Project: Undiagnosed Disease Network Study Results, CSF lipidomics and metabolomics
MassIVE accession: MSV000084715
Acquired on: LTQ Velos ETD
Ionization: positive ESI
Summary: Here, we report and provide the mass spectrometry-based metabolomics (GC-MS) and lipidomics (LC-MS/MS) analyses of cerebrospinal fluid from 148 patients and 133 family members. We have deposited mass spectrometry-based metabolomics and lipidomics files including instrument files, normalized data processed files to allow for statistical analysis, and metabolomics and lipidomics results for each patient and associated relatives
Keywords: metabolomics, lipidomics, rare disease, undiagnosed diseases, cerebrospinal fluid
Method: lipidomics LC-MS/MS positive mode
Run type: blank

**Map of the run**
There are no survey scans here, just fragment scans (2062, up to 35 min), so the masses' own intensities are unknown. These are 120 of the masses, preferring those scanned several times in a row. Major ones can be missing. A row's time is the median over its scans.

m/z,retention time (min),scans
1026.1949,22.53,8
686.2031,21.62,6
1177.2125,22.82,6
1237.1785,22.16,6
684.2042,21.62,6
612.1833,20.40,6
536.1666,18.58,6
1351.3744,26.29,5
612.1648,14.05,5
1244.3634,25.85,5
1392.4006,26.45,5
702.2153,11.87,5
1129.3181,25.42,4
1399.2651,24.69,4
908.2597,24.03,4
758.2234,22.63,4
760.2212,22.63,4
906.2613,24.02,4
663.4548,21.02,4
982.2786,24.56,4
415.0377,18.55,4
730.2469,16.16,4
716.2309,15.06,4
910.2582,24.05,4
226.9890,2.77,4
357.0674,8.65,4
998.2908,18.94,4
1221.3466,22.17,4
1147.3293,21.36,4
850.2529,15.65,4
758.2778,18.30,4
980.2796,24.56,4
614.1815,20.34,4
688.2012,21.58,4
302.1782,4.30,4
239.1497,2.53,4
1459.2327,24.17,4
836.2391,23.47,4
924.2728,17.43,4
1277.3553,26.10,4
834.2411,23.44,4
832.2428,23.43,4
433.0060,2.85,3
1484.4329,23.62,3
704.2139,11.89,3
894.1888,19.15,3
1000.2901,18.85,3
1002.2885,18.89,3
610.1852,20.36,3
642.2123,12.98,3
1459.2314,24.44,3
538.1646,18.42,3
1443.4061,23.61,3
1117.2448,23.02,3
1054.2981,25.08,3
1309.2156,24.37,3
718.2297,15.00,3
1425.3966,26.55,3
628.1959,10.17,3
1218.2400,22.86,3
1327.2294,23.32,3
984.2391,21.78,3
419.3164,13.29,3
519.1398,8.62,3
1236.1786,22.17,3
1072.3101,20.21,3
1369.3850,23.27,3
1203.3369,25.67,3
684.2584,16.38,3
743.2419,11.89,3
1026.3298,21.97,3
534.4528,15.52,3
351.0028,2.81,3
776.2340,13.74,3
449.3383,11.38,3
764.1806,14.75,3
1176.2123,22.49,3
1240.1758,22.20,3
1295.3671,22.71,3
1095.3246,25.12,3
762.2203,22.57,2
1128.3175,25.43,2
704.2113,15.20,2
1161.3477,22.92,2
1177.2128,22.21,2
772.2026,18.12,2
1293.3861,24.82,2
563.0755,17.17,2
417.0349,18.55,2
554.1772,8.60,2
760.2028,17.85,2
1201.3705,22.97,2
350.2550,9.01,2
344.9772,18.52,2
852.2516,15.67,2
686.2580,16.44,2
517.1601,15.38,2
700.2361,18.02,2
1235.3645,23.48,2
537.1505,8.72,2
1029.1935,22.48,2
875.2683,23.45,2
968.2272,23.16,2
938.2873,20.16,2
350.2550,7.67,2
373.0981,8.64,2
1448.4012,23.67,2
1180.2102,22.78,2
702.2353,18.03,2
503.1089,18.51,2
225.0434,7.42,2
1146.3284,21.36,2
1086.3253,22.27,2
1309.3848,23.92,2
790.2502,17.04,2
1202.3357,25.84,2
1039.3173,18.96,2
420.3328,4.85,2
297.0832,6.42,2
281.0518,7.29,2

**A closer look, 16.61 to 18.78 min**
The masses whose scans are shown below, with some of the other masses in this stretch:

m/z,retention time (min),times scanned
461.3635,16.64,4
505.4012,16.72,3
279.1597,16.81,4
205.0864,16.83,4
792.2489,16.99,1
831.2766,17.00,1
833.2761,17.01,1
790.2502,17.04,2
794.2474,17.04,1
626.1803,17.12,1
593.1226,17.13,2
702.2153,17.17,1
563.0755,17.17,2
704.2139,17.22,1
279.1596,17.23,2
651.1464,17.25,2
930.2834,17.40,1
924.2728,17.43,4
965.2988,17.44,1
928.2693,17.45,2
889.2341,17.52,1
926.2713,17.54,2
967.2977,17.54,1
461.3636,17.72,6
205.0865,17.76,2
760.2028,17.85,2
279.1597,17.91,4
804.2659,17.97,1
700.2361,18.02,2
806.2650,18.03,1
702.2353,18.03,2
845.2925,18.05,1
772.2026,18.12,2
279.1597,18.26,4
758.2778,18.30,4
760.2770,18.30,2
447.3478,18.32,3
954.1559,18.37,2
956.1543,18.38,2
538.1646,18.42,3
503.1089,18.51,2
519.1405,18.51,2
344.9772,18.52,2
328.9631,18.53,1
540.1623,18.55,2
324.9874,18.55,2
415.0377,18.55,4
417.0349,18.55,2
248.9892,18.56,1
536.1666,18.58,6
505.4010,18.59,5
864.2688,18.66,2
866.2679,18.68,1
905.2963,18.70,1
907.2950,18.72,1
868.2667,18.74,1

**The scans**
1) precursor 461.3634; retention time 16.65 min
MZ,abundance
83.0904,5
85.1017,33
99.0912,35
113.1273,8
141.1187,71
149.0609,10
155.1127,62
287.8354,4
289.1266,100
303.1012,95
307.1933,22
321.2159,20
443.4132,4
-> Composition C29H49O4+; not identified further. This scan alone may not settle the call. Much of the strong signal is not assigned to this ion.

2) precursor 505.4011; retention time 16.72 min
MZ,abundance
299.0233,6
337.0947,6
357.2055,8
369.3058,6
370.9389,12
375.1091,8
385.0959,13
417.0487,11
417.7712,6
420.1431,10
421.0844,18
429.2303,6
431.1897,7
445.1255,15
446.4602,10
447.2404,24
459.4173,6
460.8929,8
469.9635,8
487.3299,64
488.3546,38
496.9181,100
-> Ion formula probably C30H53N2O4+. This scan alone may not settle the call.

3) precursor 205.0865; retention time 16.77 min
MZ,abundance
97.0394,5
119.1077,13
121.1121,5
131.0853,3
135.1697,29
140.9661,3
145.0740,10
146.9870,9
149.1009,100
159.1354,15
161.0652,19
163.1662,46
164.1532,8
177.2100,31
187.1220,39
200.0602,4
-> Composition C12H13O3+; not identified further. This scan alone may not settle the call. Much of the strong signal is not assigned to this ion.

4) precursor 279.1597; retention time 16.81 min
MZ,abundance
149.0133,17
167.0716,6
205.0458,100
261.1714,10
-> Composition C16H23O4+; not identified further. This scan alone may not settle the call. Much of the strong signal is not assigned to this ion.

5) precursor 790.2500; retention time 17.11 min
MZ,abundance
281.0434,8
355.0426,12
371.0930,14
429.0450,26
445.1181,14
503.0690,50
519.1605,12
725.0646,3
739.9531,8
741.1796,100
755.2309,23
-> Reads as siloxane background ion. This scan alone may not settle the call.

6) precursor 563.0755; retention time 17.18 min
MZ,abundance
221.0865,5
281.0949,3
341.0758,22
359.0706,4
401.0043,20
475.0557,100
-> Reads as siloxane background ion. This scan alone may not settle the call.

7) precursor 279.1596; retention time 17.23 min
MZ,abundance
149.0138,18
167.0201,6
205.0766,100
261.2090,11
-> Composition C16H23O4+; not identified further. This scan alone may not settle the call. Much of the strong signal is not assigned to this ion.

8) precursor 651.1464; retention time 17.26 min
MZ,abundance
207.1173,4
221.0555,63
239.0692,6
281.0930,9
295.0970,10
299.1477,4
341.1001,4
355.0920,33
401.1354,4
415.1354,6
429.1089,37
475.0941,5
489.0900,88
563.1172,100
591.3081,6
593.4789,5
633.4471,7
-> Reads as siloxane background ion. This scan alone may not settle the call.

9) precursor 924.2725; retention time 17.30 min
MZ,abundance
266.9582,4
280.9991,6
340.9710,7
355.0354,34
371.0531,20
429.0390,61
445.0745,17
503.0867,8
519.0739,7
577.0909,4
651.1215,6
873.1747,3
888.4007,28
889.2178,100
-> Reads as siloxane background ion. This scan alone may not settle the call.

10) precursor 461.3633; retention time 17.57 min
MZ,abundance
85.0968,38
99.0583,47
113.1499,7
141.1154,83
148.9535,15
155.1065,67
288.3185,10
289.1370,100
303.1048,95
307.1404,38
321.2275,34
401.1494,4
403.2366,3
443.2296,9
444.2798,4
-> Composition C29H49O4+; not identified further. This scan alone may not settle the call. Much of the strong signal is not assigned to this ion.

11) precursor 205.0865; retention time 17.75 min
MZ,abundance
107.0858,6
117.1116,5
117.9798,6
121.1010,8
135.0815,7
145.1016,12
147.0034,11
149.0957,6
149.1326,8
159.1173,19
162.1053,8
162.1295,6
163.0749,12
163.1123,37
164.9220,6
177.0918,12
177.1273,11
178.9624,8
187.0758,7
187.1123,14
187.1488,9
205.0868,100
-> Ion formula probably C12H13O3+. This scan alone may not settle the call.

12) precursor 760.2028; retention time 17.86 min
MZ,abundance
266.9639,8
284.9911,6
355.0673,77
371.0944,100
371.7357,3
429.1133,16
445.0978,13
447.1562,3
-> Reads as siloxane background ion. This scan alone may not settle the call.

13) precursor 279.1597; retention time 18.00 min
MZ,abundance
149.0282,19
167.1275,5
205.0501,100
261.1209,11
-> Composition C16H23O4+; not identified further. This scan alone may not settle the call. Much of the strong signal is not assigned to this ion.

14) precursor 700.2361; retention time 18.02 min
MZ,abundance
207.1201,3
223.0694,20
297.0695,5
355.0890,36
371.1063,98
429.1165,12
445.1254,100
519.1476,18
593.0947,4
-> Reads as siloxane background ion. This scan alone may not settle the call.

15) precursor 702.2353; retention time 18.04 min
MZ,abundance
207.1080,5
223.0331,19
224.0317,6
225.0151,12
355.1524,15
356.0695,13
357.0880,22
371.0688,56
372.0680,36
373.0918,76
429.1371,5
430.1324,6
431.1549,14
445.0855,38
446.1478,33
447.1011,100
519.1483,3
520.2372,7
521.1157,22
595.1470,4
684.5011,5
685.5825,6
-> Reads as siloxane background ion. This scan alone may not settle the call.

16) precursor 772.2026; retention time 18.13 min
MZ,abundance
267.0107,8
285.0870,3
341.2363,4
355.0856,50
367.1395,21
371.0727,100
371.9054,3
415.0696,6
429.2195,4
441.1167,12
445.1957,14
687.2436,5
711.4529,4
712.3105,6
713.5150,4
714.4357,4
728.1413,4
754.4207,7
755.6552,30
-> Reads as siloxane background ion. This scan alone may not settle the call.

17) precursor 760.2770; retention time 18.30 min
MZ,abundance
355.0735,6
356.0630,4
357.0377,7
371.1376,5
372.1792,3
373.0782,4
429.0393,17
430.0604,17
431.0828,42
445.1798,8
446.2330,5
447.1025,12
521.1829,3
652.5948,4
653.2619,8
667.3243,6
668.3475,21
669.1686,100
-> Reads as siloxane background ion. This scan alone may not settle the call.

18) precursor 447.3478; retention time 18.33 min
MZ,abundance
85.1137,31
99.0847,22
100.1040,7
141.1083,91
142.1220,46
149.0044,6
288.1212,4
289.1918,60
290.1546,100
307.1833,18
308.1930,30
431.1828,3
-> Ion formula probably C28H47O4+. This scan alone may not settle the call. Much of the strong signal is not assigned to this ion.

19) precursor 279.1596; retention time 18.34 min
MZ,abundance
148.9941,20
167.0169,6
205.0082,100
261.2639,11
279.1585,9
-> Composition C16H23O4+; not identified further. This scan alone may not settle the call. Much of the strong signal is not assigned to this ion.

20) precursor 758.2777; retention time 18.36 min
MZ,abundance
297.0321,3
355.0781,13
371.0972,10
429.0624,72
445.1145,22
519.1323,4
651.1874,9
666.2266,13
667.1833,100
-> Reads as siloxane background ion. This scan alone may not settle the call.

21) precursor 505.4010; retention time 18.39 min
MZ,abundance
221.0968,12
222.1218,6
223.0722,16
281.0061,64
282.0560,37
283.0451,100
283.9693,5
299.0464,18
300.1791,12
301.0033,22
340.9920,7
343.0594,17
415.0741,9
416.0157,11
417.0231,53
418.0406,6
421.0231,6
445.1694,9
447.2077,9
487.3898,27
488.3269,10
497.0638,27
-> Ion formula probably C30H53N2O4+. This scan alone may not settle the call. Much of the strong signal is not assigned to this ion.

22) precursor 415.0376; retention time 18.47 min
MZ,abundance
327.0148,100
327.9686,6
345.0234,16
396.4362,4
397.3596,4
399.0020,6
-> Reads as inorganic or metal-containing ion. This scan alone may not settle the call.

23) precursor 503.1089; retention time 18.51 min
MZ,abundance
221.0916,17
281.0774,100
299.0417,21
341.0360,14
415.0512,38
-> Reads as siloxane background ion. This scan alone may not settle the call.

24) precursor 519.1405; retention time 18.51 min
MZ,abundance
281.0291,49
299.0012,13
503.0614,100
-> Reads as siloxane background ion. This scan alone may not settle the call.

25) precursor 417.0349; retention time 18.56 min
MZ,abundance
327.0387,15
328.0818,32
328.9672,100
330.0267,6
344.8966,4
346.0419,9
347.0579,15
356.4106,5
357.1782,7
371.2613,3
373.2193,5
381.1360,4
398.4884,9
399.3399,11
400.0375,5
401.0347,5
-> Reads as inorganic or metal-containing ion. This scan alone may not settle the call.

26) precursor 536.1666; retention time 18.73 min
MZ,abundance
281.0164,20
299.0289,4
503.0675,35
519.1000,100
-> Reads as siloxane background ion. This scan alone may not settle the call.

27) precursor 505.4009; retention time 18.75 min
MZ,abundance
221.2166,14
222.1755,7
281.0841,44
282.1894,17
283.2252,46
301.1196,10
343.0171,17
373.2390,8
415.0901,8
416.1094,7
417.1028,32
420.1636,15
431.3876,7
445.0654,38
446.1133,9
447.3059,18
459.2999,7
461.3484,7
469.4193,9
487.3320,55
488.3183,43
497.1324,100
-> Ion formula probably C30H53N2O4+. This scan alone may not settle the call. Much of the strong signal is not assigned to this ion.

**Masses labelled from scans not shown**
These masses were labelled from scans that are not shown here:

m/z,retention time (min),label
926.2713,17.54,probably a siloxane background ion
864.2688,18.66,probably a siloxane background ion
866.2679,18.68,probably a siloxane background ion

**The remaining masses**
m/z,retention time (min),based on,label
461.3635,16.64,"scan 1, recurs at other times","probably C29H49O4+ (the spectrum may be mixed) (perhaps background, or a peak's tail)"
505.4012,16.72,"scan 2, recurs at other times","tentatively C30H53N2O4+ (perhaps background, or a peak's tail)"
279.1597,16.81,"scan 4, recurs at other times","probably C16H23O4+ (the spectrum may be mixed) (perhaps background, or a peak's tail)"
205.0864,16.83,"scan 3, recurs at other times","probably C12H13O3+ (the spectrum may be mixed) (perhaps background, or a peak's tail)"
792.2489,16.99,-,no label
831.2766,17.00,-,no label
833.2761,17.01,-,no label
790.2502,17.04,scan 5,probably a siloxane background ion
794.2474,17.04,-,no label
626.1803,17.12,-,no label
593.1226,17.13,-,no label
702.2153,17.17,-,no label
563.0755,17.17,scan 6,probably a siloxane background ion
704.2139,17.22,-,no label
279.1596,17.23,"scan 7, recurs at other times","probably C16H23O4+ (the spectrum may be mixed) (perhaps background, or a peak's tail)"
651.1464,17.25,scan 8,probably a siloxane background ion
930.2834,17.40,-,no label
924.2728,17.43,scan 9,probably a siloxane background ion
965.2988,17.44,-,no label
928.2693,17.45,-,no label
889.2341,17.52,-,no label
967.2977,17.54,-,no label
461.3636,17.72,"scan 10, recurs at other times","probably C29H49O4+ (the spectrum may be mixed) (perhaps background, or a peak's tail)"
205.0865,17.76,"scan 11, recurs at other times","tentatively C12H13O3+ (perhaps background, or a peak's tail)"
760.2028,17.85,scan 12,probably a siloxane background ion
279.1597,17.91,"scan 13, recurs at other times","probably C16H23O4+ (the spectrum may be mixed) (perhaps background, or a peak's tail)"
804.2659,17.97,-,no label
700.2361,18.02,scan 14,probably a siloxane background ion
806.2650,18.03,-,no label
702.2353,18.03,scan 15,probably a siloxane background ion
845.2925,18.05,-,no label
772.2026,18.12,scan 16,probably a siloxane background ion
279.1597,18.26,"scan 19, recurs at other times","probably C16H23O4+ (the spectrum may be mixed) (perhaps background, or a peak's tail)"
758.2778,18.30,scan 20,probably a siloxane background ion
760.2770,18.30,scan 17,probably a siloxane background ion
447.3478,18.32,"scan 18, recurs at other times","tentatively C28H47O4+ (the spectrum may be mixed) (perhaps background, or a peak's tail)"
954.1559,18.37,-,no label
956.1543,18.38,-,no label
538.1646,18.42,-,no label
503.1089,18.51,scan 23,probably a siloxane background ion
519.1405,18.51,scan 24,probably a siloxane background ion
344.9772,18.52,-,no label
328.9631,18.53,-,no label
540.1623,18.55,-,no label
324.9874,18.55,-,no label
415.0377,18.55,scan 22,probably an inorganic or metal-containing ion
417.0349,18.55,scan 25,probably an inorganic or metal-containing ion
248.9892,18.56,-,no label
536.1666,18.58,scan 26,probably a siloxane background ion
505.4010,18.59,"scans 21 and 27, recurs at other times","tentatively C30H53N2O4+ (the spectrum may be mixed) (perhaps background, or a peak's tail)"
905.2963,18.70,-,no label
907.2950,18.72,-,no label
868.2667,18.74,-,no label